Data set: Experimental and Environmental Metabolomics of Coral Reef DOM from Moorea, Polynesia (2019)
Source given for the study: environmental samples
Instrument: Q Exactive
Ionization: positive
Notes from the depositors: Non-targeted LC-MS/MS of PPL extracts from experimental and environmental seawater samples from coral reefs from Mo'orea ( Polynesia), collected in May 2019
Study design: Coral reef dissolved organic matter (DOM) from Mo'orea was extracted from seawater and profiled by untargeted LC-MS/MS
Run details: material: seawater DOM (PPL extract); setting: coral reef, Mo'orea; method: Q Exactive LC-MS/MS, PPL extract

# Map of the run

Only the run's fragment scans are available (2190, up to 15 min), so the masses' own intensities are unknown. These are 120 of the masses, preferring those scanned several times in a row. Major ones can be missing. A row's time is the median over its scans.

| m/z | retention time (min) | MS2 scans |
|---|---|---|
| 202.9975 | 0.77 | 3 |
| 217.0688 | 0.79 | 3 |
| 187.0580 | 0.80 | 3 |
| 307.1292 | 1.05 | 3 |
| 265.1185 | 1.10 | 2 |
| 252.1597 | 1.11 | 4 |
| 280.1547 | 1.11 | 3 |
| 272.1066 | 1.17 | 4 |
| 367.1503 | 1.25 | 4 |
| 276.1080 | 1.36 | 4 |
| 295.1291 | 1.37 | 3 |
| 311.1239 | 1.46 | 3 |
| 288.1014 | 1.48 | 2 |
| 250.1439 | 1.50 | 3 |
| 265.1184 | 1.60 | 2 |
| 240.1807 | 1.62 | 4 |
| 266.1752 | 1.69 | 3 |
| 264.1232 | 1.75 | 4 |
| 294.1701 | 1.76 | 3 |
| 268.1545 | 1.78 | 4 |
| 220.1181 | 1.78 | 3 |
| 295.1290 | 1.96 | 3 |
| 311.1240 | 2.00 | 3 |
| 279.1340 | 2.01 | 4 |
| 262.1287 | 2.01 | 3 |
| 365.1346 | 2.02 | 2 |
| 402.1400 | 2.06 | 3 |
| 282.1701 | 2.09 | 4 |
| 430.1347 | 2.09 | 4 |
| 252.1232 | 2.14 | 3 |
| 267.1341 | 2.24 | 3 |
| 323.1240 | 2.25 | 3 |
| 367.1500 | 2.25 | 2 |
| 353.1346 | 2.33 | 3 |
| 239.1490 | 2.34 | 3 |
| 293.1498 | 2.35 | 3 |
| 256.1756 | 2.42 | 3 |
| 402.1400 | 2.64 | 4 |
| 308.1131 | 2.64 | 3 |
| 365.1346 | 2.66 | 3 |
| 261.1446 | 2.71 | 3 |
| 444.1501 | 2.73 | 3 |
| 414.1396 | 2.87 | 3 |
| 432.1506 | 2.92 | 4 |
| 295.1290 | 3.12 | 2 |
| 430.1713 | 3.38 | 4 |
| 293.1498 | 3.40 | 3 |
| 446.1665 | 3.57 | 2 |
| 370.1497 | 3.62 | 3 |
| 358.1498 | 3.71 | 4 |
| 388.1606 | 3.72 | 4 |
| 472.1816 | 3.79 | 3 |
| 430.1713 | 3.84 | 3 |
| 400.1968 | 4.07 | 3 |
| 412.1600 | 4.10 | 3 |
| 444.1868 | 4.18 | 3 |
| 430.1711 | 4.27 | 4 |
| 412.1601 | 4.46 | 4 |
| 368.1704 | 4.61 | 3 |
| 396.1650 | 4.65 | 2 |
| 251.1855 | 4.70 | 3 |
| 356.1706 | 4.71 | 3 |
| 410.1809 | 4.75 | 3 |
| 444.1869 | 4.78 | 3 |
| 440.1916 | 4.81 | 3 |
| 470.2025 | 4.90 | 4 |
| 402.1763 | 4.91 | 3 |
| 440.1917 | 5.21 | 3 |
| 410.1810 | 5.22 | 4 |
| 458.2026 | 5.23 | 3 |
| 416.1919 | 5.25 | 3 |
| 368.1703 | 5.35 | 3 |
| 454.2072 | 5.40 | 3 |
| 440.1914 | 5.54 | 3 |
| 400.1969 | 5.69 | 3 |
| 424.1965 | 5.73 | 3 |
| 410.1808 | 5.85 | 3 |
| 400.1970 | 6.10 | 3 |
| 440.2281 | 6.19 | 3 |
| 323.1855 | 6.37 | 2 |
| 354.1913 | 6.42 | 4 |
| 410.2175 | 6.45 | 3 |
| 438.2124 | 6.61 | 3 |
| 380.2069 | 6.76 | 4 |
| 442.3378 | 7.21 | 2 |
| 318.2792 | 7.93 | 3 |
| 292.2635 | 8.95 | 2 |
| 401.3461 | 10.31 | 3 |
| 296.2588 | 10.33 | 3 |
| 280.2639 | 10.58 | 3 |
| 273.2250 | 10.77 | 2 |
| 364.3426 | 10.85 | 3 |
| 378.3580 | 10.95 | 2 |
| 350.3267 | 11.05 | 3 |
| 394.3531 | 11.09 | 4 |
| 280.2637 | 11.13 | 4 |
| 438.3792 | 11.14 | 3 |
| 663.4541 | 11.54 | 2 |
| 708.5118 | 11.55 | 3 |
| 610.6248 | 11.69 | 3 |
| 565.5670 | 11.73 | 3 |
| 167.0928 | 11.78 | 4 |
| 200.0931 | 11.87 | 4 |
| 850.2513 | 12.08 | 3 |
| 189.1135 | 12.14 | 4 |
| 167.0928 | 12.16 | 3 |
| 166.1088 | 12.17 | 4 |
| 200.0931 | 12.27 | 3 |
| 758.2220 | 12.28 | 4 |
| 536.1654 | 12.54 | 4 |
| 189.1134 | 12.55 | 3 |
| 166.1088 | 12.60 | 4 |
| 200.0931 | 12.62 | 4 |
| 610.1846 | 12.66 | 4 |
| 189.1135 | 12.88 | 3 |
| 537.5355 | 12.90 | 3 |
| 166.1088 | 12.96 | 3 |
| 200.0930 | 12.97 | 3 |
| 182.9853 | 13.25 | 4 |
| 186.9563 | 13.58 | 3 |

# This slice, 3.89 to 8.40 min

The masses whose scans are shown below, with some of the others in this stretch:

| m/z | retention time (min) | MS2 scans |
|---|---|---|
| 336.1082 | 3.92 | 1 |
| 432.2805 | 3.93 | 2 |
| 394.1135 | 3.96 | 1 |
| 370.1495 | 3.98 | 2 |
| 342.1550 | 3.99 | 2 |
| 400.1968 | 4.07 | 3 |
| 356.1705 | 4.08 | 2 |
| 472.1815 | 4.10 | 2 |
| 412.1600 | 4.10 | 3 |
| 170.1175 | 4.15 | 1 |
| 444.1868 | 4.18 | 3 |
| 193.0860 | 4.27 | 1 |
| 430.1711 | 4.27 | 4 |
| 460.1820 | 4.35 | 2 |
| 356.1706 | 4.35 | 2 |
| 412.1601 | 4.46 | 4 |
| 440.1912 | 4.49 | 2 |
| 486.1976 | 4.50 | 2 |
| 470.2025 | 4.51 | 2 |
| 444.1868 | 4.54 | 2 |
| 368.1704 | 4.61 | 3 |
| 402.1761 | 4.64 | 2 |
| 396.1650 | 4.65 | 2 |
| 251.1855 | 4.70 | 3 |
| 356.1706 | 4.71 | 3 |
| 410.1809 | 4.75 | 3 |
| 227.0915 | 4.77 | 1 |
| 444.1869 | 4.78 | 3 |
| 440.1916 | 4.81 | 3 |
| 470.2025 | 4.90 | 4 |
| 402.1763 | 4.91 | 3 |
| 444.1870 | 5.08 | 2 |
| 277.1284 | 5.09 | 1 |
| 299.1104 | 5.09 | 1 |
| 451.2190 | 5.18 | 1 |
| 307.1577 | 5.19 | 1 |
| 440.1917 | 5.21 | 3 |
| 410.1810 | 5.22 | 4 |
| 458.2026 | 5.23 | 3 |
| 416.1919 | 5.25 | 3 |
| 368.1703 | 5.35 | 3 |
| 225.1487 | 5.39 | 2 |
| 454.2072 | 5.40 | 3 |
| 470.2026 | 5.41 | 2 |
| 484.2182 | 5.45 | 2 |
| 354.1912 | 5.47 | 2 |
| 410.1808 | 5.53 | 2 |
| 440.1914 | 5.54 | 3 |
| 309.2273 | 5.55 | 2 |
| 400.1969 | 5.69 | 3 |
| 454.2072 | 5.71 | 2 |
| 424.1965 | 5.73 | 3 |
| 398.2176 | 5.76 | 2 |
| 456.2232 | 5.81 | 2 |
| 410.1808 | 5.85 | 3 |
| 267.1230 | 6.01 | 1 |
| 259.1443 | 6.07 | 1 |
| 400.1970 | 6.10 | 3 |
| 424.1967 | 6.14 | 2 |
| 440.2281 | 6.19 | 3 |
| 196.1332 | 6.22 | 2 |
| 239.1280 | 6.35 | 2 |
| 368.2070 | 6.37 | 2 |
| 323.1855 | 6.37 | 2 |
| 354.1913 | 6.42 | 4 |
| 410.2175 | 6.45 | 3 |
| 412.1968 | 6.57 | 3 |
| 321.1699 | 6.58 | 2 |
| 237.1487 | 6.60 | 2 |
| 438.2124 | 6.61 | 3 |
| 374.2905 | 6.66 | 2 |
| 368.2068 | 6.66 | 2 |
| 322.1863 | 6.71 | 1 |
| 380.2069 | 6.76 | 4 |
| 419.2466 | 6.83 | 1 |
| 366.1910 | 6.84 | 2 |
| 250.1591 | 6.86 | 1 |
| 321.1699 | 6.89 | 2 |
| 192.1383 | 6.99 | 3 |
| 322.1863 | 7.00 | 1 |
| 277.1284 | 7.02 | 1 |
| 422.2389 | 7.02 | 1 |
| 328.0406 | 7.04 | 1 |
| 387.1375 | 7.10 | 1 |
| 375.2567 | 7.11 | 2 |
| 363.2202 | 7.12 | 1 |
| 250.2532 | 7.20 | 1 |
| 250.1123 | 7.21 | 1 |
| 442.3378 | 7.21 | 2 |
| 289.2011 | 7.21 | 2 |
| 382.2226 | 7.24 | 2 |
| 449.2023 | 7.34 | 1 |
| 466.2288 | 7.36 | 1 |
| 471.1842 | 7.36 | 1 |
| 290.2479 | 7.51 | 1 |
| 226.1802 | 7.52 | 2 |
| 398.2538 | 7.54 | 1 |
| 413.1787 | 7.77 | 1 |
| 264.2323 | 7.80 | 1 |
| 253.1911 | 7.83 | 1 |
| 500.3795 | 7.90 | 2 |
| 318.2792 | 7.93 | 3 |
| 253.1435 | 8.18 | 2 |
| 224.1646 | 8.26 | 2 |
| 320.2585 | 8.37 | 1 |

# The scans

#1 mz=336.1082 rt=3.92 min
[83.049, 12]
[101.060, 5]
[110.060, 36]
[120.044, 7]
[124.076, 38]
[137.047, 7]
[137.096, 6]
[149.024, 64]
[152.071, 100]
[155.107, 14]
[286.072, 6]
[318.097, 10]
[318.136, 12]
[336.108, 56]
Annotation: Ion C16H18NO7+, likely [M+H]+ of C16H17NO7; structure open.
Fragment ions:
- 336.108: C16H18NO7+ (precursor)
- 318.097: C16H16NO6+ (loss of H2O)
- 286.072: C15H12NO5+
- 152.071: C8H10NO2+
- 149.024: C8H5O3+
- 137.096: C9H13O+
- 124.076: C7H10NO+
- 120.044: C7H6NO+
- 110.060: C6H8NO+
- 101.060: C5H9O2+
- 83.049: C5H7O+

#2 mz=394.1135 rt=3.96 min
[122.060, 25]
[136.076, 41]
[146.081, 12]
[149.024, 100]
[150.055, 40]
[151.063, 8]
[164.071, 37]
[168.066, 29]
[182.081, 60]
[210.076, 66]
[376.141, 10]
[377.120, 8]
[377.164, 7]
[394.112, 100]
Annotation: Ion C18H20NO9+, likely [M+H]+ of C18H19NO9; structure open.
Fragment ions:
- 394.112: C18H20NO9+ (precursor)
- 210.076: C10H12NO4+
- 182.081: C9H12NO3+
- 168.066: C8H10NO3+
- 164.071: C9H10NO2+
- 150.055: C8H8NO2+
- 149.024: C8H5O3+
- 146.081: C6H12NO3+
- 136.076: C8H10NO+
- 122.060: C7H8NO+

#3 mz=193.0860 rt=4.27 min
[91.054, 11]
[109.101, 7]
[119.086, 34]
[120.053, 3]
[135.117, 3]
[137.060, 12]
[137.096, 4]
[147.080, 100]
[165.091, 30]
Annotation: Composition C11H13O3+; not identified further.
Fragment ions:
- 165.091: C10H13O2+ (loss of CO)
- 147.080: C10H11O+ (loss of CH2O2)
- 137.096: C9H13O+ (loss of C2O2)
- 137.060: C8H9O2+ (loss of C3H4O)
- 119.086: C9H11+ (loss of C2H2O3)
- 109.101: C8H13+ (loss of C3O3)
- 91.054: C7H7+

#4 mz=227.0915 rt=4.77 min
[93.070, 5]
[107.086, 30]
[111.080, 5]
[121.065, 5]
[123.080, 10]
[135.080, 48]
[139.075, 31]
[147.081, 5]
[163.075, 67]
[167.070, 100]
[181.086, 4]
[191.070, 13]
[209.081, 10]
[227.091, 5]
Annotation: Composition C11H15O5+; not identified further.
Fragment ions:
- 227.091: C11H15O5+ (precursor)
- 209.081: C11H13O4+ (loss of H2O)
- 191.070: C11H11O3+ (loss of 2 H2O)
- 181.086: C10H13O3+ (loss of CH2O2)
- 167.070: C9H11O3+ (loss of C2H4O2)
- 163.075: C10H11O2+ (loss of CH2O2 + H2O)
- 147.081: C10H11O+ (loss of CH4O4)
- 139.075: C8H11O2+ (loss of C3H4O3)
- 135.080: C9H11O+ (loss of C2H4O4)
- 123.080: C8H11O+
- 121.065: C8H9O+
- 111.080: C7H11O+
- 107.086: C8H11+
- 93.070: C7H9+

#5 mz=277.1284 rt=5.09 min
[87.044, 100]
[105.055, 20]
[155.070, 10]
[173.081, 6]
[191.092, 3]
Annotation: Tentatively 3R-[3R-(3R-Hydroxybutyryloxy)-butyryloxy)buteric acid, CC(O)CC(=O)OC(C)CC(=O)OC(C)CC(=O)O (C12H20O7, [M+H]+).
Fragment ions:
- 173.081: C8H13O4+
- 155.070: C8H11O3+
- 105.055: C4H9O3+
- 87.044: C4H7O2+
Structure candidates for C12H20O7 [M+H]+, most likely first:
- 3R-[3R-(3R-Hydroxybutyryloxy)-butyryloxy)buteric acid, CC(O)CC(=O)OC(C)CC(=O)OC(C)CC(=O)O (0.54)
- other (0.46)

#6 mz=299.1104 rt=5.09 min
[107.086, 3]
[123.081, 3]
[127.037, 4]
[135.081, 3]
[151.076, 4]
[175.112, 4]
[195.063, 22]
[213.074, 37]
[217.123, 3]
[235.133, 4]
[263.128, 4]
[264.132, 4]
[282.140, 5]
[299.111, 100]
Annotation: Comes out with scan 5, and the two masses fit one molecule, C12H20O7, as [M+H]+ there and [M+Na]+ here. The ion is then C12H20NaO7+.
Fragment ions:
- 299.111: C12H20NaO7+ (precursor)
- 213.074: C8H14NaO5+ (loss of C4H6O2)
- 195.063: C8H12NaO4+
- 151.076: C9H11O2+
- 135.081: C9H11O+
- 127.037: C4H8NaO3+
- 123.081: C8H11O+
- 107.086: C8H11+
Structure candidates for C12H20O7 [M+Na]+, most likely first:
- 3R-[3R-(3R-Hydroxybutyryloxy)-butyryloxy)buteric acid, CC(O)CC(=O)OC(C)CC(=O)OC(C)CC(=O)O (0.49)
- other (0.51)

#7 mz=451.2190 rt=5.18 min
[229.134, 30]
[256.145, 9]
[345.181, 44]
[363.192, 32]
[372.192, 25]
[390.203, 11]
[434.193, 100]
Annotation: Ion formula probably C21H31N4O7+.
Fragment ions:
- 434.193: C21H28N3O7+ (loss of NH3)
- 390.203: C20H28N3O5+ (loss of CH3NO2)
- 372.192: C20H26N3O4+ (loss of CH5NO3)
- 363.192: C19H27N2O5+ (loss of C2H4N2O2)
- 345.181: C19H25N2O4+
- 256.145: C15H18N3O+
- 229.134: C14H17N2O+

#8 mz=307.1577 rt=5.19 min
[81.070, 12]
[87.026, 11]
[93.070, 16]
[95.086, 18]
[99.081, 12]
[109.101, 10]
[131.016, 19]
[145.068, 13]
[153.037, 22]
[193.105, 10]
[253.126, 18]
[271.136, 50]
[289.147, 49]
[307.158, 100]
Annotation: The ion is best explained as C14H27O5S+.
Fragment ions:
- 307.158: C14H27O5S+ (precursor)
- 289.147: C14H25O4S+ (loss of H2O)
- 271.136: C14H23O3S+ (loss of 2 H2O)
- 253.126: C14H21O2S+ (loss of 3 H2O)
- 193.105: C12H17S+
- 153.037: C8H9OS+
- 145.068: C7H13OS+
- 131.016: C5H7O2S+
- 109.101: C8H13+
- 99.081: C6H11O+
- 95.086: C7H11+
- 93.070: C7H9+
- 87.026: C4H7S+
- 81.070: C6H9+

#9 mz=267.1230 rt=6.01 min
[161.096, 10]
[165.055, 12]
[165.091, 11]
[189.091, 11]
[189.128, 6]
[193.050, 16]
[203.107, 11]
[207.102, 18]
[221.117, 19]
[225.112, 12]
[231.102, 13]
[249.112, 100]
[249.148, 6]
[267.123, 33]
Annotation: Ion C14H19O5+, likely [M+H]+ of C14H18O5; structure open.
Fragment ions:
- 267.123: C14H19O5+ (precursor)
- 249.112: C14H17O4+ (loss of H2O)
- 231.102: C14H15O3+ (loss of 2 H2O)
- 225.112: C12H17O4+ (loss of C2H2O)
- 221.117: C13H17O3+ (loss of CH2O2)
- 207.102: C12H15O3+ (loss of C2H4O2)
- 203.107: C13H15O2+ (loss of CH2O2 + H2O)
- 193.050: C10H9O4+ (loss of C4H10O)
- 189.128: C13H17O+ (loss of CH2O4)
- 189.091: C12H13O2+ (loss of C2H6O3)
- 165.091: C10H13O2+
- 165.055: C9H9O3+
- 161.096: C11H13O+

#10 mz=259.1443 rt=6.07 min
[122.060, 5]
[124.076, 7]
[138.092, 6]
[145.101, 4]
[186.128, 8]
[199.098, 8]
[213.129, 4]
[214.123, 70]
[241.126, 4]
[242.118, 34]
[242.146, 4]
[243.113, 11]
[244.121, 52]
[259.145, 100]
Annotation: Ion C15H19N2O2+, likely [M+H]+ of C15H18N2O2; structure open.
Fragment ions:
- 259.145: C15H19N2O2+ (precursor)
- 244.121: C14H16N2O2+•
- 243.113: C14H15N2O2+ (loss of CH4)
- 242.118: C15H16NO2+ (loss of NH3)
- 214.123: C14H16NO+ (loss of CH3NO)
- 186.128: C13H16N+ (loss of C2H3NO2)
- 145.101: C11H13+
- 138.092: C8H12NO+
- 124.076: C7H10NO+
- 122.060: C7H8NO+

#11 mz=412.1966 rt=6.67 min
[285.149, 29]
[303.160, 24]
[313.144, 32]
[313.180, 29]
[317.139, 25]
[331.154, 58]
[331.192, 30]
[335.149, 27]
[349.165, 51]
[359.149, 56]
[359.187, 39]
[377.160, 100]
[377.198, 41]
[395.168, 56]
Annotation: Ion C20H30NO8+, likely [M+NH4]+ of C20H26O8; structure open.
Fragment ions:
- 377.160: C20H25O7+ (loss of H2O + NH3)
- 359.149: C20H23O6+ (loss of 2 H2O + NH3)
- 349.165: C19H25O6+ (loss of CH5NO2)
- 335.149: C18H23O6+ (loss of C2H7NO2)
- 331.154: C19H23O5+
- 317.139: C18H21O5+
- 313.144: C19H21O4+
- 303.160: C18H23O4+
- 285.149: C18H21O3+

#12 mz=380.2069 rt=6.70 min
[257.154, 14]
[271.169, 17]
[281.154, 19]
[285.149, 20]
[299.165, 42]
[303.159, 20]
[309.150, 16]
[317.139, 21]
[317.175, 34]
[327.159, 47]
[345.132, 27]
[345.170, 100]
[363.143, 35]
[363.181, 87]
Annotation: Ion C20H30NO6+, likely [M+NH4]+ of C20H26O6; structure open.
Fragment ions:
- 363.181: C20H27O6+ (loss of NH3)
- 345.170: C20H25O5+ (loss of H2O + NH3)
- 327.159: C20H23O4+ (loss of 2 H2O + NH3)
- 317.175: C19H25O4+ (loss of CH5NO2)
- 317.139: C18H21O5+
- 309.150: C20H21O3+
- 303.159: C18H23O4+ (loss of C2H7NO2)
- 299.165: C19H23O3+
- 285.149: C18H21O3+
- 281.154: C19H21O2+
- 271.169: C18H23O2+
- 257.154: C17H21O2+

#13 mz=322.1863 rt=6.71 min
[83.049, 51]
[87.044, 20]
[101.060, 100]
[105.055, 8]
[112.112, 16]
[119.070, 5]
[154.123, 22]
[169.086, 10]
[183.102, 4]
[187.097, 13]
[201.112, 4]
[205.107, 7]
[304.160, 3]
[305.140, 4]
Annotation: Composition C14H28NO7+; not identified further.
Fragment ions:
- 205.107: C9H17O5+
- 201.112: C10H17O4+
- 187.097: C9H15O4+
- 169.086: C9H13O3+
- 154.123: C9H16NO+
- 119.070: C5H11O3+
- 105.055: C4H9O3+
- 101.060: C5H9O2+
- 87.044: C4H7O2+
- 83.049: C5H7O+

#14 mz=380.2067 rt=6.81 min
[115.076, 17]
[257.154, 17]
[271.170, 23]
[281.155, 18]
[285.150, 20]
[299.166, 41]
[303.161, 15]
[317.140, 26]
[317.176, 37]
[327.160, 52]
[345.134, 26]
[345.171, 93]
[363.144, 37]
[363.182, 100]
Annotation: Ion C20H30NO6+, likely [M+NH4]+ of C20H26O6; structure open.

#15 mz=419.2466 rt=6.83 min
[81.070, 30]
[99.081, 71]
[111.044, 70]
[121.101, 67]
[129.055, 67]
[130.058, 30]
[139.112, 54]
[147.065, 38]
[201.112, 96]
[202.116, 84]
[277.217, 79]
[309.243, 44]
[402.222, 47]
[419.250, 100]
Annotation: Ion C20H36NO8+, likely [M+NH4]+ of C20H32O8; structure open. What was isolated is the M+1 isotope of that ion.

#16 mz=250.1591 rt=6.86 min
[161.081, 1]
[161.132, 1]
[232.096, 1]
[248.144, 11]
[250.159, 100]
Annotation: Composition C18H20N+; not identified further.

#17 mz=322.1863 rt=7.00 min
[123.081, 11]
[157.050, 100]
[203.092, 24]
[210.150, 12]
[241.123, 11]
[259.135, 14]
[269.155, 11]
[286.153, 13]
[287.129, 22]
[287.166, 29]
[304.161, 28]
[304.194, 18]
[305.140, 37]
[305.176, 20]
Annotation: Ion formula probably C14H28NO7+.

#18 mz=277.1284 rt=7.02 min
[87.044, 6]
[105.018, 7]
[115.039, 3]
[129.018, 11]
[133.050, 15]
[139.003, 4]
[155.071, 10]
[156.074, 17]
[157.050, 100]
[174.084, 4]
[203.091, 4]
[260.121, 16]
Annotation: Tentatively Triethyl citrate, CCOC(=O)CC(O)(CC(=O)OCC)C(=O)OCC (C12H20O7, [M+H]+). This scan alone may not settle the call.
Fragment ions:
- 157.050: C7H9O4+
- 155.071: C8H11O3+
- 133.050: C5H9O4+
- 129.018: C5H5O4+
- 105.018: C3H5O4+
- 87.044: C4H7O2+
Structure candidates for C12H20O7 [M+H]+, most likely first:
- Triethyl citrate, CCOC(=O)CC(O)(CC(=O)OCC)C(=O)OCC (0.58)
- other (0.42)

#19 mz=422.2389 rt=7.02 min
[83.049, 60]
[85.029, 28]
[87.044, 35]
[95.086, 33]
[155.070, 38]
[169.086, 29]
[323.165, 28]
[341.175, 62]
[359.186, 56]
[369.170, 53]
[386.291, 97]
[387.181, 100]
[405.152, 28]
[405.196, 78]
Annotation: Composition C19H36NO9+; not identified further. This scan alone may not settle the call. Some main peaks are unassigned, so the spectrum may be mixed.

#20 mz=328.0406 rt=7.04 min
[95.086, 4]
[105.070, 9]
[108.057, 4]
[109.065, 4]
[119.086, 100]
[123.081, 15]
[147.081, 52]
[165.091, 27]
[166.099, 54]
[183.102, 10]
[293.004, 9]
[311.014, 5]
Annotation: Small ions: 123.081 C8H11O+, 119.086 C9H11+, 105.070 C8H9+. Formula candidates: C14H15ClNO4S+, score 0.36.

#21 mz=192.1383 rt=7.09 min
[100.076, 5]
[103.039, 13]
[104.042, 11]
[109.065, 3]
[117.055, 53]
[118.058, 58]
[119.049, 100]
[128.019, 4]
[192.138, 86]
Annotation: Composition C12H18NO+; not identified further.

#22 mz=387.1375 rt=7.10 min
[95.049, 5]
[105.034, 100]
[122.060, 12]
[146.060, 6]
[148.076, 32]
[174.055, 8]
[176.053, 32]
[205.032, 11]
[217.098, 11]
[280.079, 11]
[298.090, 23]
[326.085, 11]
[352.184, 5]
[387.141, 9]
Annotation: Ion C20H23N2O4S+, likely [M+H]+ of C20H22N2O4S; structure open.
Fragment ions:
- 387.141: C20H23N2O4S+ (precursor)
- 326.085: C18H16NO3S+ (loss of C2H7NO)
- 298.090: C17H16NO2S+ (loss of C3H7NO2)
- 280.079: C17H14NOS+
- 205.032: C11H9O2S+
- 176.053: C10H10NS+
- 174.055: C10H8NO2+
- 148.076: C9H10NO+
- 146.060: C9H8NO+
- 122.060: C7H8NO+
- 105.034: C7H5O+
- 95.049: C6H7O+

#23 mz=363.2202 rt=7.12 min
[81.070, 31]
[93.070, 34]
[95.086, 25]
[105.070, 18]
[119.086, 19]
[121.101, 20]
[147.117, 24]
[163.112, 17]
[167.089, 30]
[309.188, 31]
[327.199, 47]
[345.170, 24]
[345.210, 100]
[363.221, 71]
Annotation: Ion formula probably C18H35O5S+.
Fragment ions:
- 363.221: C18H35O5S+ (precursor)
- 345.210: C18H33O4S+ (loss of H2O)
- 327.199: C18H31O3S+ (loss of 2 H2O)
- 309.188: C18H29O2S+ (loss of 3 H2O)
- 167.089: C10H15S+
- 163.112: C11H15O+
- 147.117: C11H15+
- 121.101: C9H13+
- 119.086: C9H11+
- 105.070: C8H9+
- 95.086: C7H11+
- 93.070: C7H9+
- 81.070: C6H9+

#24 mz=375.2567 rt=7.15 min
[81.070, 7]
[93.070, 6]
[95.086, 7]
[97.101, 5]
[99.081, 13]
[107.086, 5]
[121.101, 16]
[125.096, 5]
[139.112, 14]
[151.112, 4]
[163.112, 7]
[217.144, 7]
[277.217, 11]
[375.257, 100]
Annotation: Formula candidates: C20H39O4S+, score 0.53. If right, neutral C20H38O4S, [M+H]+. Assuming C20H39O4S+: assigned ions: 277.217 C18H29O2+, 217.144 C11H21O4+, 163.112 C11H15O+, 151.112 C10H15O+, 139.112 C9H15O+, 125.096 C8H13O+, 121.101 C9H13+, 107.086 C8H11+, 99.081 C6H11O+, 97.101 C7H13+, 95.086 C7H11+, 93.070 C7H9+, 81.070 C6H9+.

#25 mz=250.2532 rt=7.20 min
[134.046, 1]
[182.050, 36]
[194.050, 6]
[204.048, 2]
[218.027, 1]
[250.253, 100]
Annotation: Ion formula probably C17H32N+. This scan alone may not settle the call.

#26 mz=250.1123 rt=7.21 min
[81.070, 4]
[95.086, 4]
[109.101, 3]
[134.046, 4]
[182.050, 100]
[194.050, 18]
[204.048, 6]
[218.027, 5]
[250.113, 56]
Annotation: Tentatively N-(3-methylbut-2-enyl)-2-methylsulfanyl-7H-purin-6-amine, CSc1nc(NCC=C(C)C)c2[nH]cnc2n1 (C11H15N5S, [M+H]+).
Fragment ions:
- 250.113: C11H16N5S+ (precursor)
- 194.050: C7H8N5S+ (loss of C4H8)
- 182.050: C6H8N5S+ (loss of C5H8)
Structure candidates for C11H15N5S [M+H]+, most likely first:
- N-(3-methylbut-2-enyl)-2-methylsulfanyl-7H-purin-6-amine, CSc1nc(NCC=C(C)C)c2[nH]cnc2n1 (0.59)
- other (0.41)

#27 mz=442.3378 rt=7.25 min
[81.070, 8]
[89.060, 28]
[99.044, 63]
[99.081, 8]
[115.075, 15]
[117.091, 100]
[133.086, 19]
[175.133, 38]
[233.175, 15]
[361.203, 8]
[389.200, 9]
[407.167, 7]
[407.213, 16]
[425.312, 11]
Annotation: [M+NH4]+ of C21H44O8; a weak lead is PPG (7), CC(O)COC(C)COC(C)COC(C)COC(C)COC(C)COC(C)CO or something close to it.
Fragment ions:
- 425.312: C21H45O8+ (loss of NH3)
- 233.175: C12H25O4+
- 175.133: C9H19O3+
- 133.086: C6H13O3+
- 117.091: C6H13O2+
- 115.075: C6H11O2+
- 99.081: C6H11O+
- 99.044: C5H7O2+
- 89.060: C4H9O2+
- 81.070: C6H9+

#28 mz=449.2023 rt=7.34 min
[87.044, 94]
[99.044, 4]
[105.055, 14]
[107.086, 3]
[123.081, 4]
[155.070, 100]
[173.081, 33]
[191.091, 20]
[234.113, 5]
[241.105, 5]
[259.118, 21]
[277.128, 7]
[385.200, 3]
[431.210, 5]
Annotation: [M+H]+ of C20H32O11; a weak lead is CC(O)CC(=O)OC(C)CC(=O)OC(C)CC(=O)OC(C)CC(=O)OC(C)CC(=O)O or something close to it. Class: Carboxylic acids and derivatives.
Fragment ions:
- 277.128: C12H21O7+
- 259.118: C12H19O6+
- 191.091: C8H15O5+
- 173.081: C8H13O4+
- 155.070: C8H11O3+
- 105.055: C4H9O3+
- 99.044: C5H7O2+
- 87.044: C4H7O2+
Structure candidates for C20H32O11 [M+H]+, most likely first:
- CC(O)CC(=O)OC(C)CC(=O)OC(C)CC(=O)OC(C)CC(=O)OC(C)CC(=O)O (0.31)
- other (0.69)

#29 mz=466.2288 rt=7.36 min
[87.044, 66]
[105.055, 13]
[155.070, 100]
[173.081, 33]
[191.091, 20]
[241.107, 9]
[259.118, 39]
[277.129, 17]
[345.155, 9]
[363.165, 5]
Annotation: Elutes with scan 28, and together they fit one molecule, C20H32O11, as [M+H]+ there and [M+NH4]+ here. Likely CC(O)CC(=O)OC(C)CC(=O)OC(C)CC(=O)OC(C)CC(=O)OC(C)CC(=O)O (C20H32O11, [M+NH4]+). Class: Carboxylic acids and derivatives.
Fragment ions:
- 363.165: C16H27O9+
- 345.155: C16H25O8+
- 277.129: C12H21O7+
- 259.118: C12H19O6+
- 241.107: C12H17O5+
- 191.091: C8H15O5+
- 173.081: C8H13O4+
- 155.070: C8H11O3+
- 105.055: C4H9O3+
- 87.044: C4H7O2+
Structure candidates for C20H32O11 [M+NH4]+, most likely first:
- CC(O)CC(=O)OC(C)CC(=O)OC(C)CC(=O)OC(C)CC(=O)OC(C)CC(=O)O (0.74)
- other (0.26)

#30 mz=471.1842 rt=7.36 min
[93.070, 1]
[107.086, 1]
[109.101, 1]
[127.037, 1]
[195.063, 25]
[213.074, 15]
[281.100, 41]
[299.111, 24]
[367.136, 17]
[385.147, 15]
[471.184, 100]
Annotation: Elutes with scan 29, and together they fit one molecule, C20H32O11, as [M+NH4]+ there and [M+Na]+ here. Likely CC(O)CC(=O)OC(C)CC(=O)OC(C)CC(=O)OC(C)CC(=O)OC(C)CC(=O)O (C20H32O11, [M+Na]+). Class: Carboxylic acids and derivatives.
Fragment ions:
- 471.184: C20H32NaO11+ (precursor)
- 385.147: C16H26NaO9+ (loss of C4H6O2)
- 367.136: C16H24NaO8+
- 299.111: C12H20NaO7+
- 281.100: C12H18NaO6+
- 213.074: C8H14NaO5+
- 195.063: C8H12NaO4+
Structure candidates for C20H32O11 [M+Na]+, most likely first:
- CC(O)CC(=O)OC(C)CC(=O)OC(C)CC(=O)OC(C)CC(=O)OC(C)CC(=O)O (0.77)
- other (0.23)

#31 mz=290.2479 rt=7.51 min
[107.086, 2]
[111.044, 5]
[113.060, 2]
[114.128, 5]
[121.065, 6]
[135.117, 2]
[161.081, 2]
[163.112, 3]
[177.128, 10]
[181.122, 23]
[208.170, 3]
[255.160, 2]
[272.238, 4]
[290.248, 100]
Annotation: Ion C19H32NO+, likely [M+H]+ of C19H31NO; structure open.
Fragment ions:
- 290.248: C19H32NO+ (precursor)
- 272.238: C19H30N+ (loss of H2O)
- 208.170: C13H22NO+ (loss of C6H10)
- 177.128: C12H17O+
- 163.112: C11H15O+
- 135.117: C10H15+
- 121.065: C8H9O+
- 114.128: C7H16N+
- 107.086: C8H11+

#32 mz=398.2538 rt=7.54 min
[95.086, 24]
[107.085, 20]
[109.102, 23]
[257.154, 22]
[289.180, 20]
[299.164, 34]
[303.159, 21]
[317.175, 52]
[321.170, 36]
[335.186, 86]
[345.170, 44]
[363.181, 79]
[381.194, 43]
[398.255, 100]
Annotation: Ion formula probably C21H36NO6+.
Fragment ions:
- 398.255: C21H36NO6+ (precursor)
- 335.186: C19H27O5+
- 321.170: C18H25O5+
- 317.175: C19H25O4+
- 303.159: C18H23O4+
- 299.164: C19H23O3+
- 289.180: C18H25O3+
- 109.102: C8H13+
- 107.085: C8H11+
- 95.086: C7H11+

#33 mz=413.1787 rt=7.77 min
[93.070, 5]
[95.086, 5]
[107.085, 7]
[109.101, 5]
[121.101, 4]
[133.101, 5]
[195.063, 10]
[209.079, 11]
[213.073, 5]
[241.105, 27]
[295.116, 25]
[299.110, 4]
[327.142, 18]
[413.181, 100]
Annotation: Ion C18H30NaO9+, likely [M+Na]+ of C18H30O9; structure open.
Fragment ions:
- 413.181: C18H30NaO9+ (precursor)
- 327.142: C14H24NaO7+ (loss of C4H6O2)
- 299.110: C12H20NaO7+
- 295.116: C13H20NaO6+
- 241.105: C10H18NaO5+
- 213.073: C8H14NaO5+
- 209.079: C9H14NaO4+
- 195.063: C8H12NaO4+
- 133.101: C10H13+
- 121.101: C9H13+
- 109.101: C8H13+
- 107.085: C8H11+
- 95.086: C7H11+
- 93.070: C7H9+

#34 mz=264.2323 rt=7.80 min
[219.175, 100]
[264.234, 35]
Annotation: Composition C17H30NO+; not identified further. Class: Benzene and substituted derivatives.
Fragment ions:
- 264.234: C17H30NO+ (precursor)
- 219.175: C15H23O+ (loss of C2H7N)

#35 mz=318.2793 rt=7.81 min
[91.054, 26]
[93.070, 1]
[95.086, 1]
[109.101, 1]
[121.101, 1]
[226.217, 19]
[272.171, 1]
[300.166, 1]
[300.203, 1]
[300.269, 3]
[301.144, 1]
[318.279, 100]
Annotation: Composition C21H36NO+; not identified further.
Fragment ions:
- 318.279: C21H36NO+ (precursor)
- 300.269: C21H34N+ (loss of H2O)
- 226.217: C14H28NO+ (loss of C7H8)
- 95.086: C7H11+
- 91.054: C7H7+

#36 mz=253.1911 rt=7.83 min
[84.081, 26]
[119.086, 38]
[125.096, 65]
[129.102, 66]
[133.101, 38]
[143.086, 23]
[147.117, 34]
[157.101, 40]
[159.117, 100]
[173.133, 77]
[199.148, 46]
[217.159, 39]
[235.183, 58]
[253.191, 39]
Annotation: Ion formula probably C14H25N2O2+.
Fragment ions:
- 253.191: C14H25N2O2+ (precursor)
- 173.133: C13H17+
- 159.117: C12H15+
- 157.101: C12H13+
- 147.117: C11H15+
- 143.086: C11H11+
- 133.101: C10H13+
- 129.102: C6H13N2O+
- 125.096: C8H13O+
- 119.086: C9H11+
- 84.081: C5H10N+

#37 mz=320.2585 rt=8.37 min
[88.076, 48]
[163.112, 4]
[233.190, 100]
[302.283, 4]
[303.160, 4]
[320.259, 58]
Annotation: Ion C20H34NO2+, likely [M+H]+ of C20H33NO2; structure open. Class: Benzene and substituted derivatives.
Fragment ions:
- 320.259: C20H34NO2+ (precursor)
- 233.190: C16H25O+ (loss of C4H9NO)
- 163.112: C11H15O+
- 88.076: C4H10NO+
Structure candidates for C20H33NO2 [M+H]+, most likely first:
- Cc1cc(C(C)(C)CC(C)(C)C)cc(CN2CCOCC2)c1O (0.13)
- other (0.87)

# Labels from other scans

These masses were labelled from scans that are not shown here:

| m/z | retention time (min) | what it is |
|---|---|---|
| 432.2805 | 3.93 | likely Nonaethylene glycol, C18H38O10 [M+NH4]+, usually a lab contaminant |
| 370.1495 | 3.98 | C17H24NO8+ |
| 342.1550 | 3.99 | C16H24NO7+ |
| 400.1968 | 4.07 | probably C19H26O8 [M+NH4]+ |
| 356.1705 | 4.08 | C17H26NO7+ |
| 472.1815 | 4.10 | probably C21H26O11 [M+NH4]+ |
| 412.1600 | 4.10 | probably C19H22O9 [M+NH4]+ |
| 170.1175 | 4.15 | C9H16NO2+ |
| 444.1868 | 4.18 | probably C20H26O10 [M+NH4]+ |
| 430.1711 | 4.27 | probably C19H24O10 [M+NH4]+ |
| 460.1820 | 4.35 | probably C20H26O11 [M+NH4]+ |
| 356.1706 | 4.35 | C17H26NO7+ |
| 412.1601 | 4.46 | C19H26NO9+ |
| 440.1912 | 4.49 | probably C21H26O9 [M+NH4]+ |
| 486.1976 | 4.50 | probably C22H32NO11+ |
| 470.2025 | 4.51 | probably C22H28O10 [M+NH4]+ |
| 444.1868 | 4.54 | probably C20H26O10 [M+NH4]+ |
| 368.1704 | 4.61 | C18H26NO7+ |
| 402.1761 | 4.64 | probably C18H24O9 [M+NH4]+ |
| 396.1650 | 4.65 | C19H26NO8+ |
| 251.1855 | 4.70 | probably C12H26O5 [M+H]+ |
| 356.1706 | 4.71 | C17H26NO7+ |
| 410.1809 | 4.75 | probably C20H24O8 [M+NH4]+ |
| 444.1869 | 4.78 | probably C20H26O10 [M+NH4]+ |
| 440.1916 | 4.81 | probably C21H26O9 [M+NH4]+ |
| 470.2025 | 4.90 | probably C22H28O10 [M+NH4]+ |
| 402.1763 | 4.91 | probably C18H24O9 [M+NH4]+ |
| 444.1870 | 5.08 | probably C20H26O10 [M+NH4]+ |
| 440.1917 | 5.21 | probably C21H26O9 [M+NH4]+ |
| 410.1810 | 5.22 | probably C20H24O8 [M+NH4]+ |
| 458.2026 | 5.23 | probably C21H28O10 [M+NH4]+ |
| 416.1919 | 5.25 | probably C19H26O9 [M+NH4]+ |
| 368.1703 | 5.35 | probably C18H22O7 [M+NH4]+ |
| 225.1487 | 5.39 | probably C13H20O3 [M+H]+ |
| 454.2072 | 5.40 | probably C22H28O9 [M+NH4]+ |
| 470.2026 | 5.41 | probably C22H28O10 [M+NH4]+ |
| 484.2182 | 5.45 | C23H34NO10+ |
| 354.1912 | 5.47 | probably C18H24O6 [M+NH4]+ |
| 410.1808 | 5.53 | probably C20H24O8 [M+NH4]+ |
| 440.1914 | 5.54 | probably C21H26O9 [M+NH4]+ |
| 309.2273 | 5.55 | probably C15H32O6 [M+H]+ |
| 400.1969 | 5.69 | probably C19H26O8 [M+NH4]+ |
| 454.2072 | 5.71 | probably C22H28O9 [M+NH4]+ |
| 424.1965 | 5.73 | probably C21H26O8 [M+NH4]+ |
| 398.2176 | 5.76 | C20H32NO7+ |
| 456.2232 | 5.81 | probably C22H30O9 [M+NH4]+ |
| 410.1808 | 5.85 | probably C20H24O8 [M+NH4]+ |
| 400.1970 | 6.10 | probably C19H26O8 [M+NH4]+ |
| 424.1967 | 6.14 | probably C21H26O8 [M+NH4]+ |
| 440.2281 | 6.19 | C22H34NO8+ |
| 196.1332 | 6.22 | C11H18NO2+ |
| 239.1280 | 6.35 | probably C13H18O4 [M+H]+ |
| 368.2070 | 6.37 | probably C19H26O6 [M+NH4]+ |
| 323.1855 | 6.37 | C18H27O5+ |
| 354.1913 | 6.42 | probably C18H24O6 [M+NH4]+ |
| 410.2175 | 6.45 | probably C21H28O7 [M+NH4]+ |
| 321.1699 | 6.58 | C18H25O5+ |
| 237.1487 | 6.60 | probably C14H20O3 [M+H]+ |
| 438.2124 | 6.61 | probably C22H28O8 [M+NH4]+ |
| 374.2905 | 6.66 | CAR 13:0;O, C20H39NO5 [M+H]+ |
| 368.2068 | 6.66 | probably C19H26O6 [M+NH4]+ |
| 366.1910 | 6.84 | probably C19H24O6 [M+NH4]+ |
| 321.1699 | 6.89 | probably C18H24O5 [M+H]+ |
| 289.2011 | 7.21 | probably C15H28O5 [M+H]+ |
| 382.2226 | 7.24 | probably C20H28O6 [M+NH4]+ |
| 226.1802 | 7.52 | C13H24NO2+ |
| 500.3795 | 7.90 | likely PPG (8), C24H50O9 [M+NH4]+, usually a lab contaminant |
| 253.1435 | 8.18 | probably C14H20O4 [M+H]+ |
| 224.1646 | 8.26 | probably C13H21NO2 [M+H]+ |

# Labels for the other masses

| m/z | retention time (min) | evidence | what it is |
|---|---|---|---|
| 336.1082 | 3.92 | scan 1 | probably C16H17NO7 [M+H]+ |
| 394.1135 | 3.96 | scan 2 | probably C18H19NO9 [M+H]+ |
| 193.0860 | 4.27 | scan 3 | C11H13O3+ |
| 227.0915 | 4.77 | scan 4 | C11H15O5+ |
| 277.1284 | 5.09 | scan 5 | tentatively 3R-[3R-(3R-Hydroxybutyryloxy)-butyryloxy)buteric acid, C12H20O7 [M+H]+ |
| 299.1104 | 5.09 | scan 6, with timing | probably [M+Na]+ of the molecule that gives 277.1284 (C12H20O7) |
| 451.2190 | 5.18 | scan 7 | tentatively C21H31N4O7+ |
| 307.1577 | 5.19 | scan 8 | C14H27O5S+ |
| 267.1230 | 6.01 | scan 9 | probably C14H18O5 [M+H]+ |
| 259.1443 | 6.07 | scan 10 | probably C15H18N2O2 [M+H]+ |
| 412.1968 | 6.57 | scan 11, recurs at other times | probably C20H26O8 [M+NH4]+ (perhaps background, or a peak's tail) |
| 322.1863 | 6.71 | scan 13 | C14H28NO7+ |
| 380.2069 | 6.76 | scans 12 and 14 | probably C20H26O6 [M+NH4]+ |
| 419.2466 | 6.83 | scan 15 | perhaps an isotope peak of C20H36NO8+ |
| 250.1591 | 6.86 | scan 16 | probably C18H20N+ |
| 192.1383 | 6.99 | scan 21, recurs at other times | probably C12H18NO+ (perhaps background, or a peak's tail) |
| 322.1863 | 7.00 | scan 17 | tentatively C14H28NO7+ |
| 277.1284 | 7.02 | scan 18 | tentatively Triethyl citrate, C12H20O7 [M+H]+, usually a lab contaminant |
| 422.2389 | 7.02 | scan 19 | probably C19H36NO9+ (the spectrum may be mixed) |
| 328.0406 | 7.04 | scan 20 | not assigned |
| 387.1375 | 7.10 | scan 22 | probably C20H22N2O4S [M+H]+ |
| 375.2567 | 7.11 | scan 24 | not assigned |
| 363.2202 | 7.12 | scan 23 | tentatively C18H35O5S+ |
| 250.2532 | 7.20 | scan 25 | tentatively C17H32N+ |
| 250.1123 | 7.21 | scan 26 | tentatively N-(3-methylbut-2-enyl)-2-methylsulfanyl-7H-purin-6-amine, C11H15N5S [M+H]+ |
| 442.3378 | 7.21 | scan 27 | tentatively PPG (7) or an isomer, C21H44O8 [M+NH4]+, usually a lab contaminant |
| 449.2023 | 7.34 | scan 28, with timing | probably [M+H]+ of the molecule that gives 466.2288 (C20H32O11) |
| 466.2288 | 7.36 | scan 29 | likely CC(O)CC(=O)OC(C)CC(=O)OC(C)CC(=O)OC(C)CC(=O)OC(C)CC(=O)O, C20H32O11 [M+NH4]+ |
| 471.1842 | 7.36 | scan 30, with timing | probably [M+Na]+ of the molecule that gives 466.2288 (C20H32O11) |
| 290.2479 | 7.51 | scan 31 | probably C19H31NO [M+H]+ |
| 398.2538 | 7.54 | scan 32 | tentatively C21H36NO6+ |
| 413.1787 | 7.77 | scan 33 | probably C18H30O9 [M+Na]+ |
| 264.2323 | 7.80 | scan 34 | C17H30NO+ |
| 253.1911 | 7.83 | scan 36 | tentatively C14H25N2O2+ |
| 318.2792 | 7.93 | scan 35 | C21H36NO+ |
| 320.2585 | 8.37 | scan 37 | probably C20H33NO2 [M+H]+ |

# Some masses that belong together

- At 5.09 min, 2 masses probably come from one molecule, tentatively 3R-[3R-(3R-Hydroxybutyryloxy)-butyryloxy)buteric acid (C12H20O7): 277.1284 [M+H]+ and 299.1104 [M+Na]+.
- At 7.36 min, 3 masses probably come from one molecule, likely CC(O)CC(=O)OC(C)CC(=O)OC(C)CC(=O)OC(C)CC(=O)OC(C)CC(=O)O (C20H32O11): 466.2288 [M+NH4]+, 449.2023 [M+H]+ and 471.1842 [M+Na]+.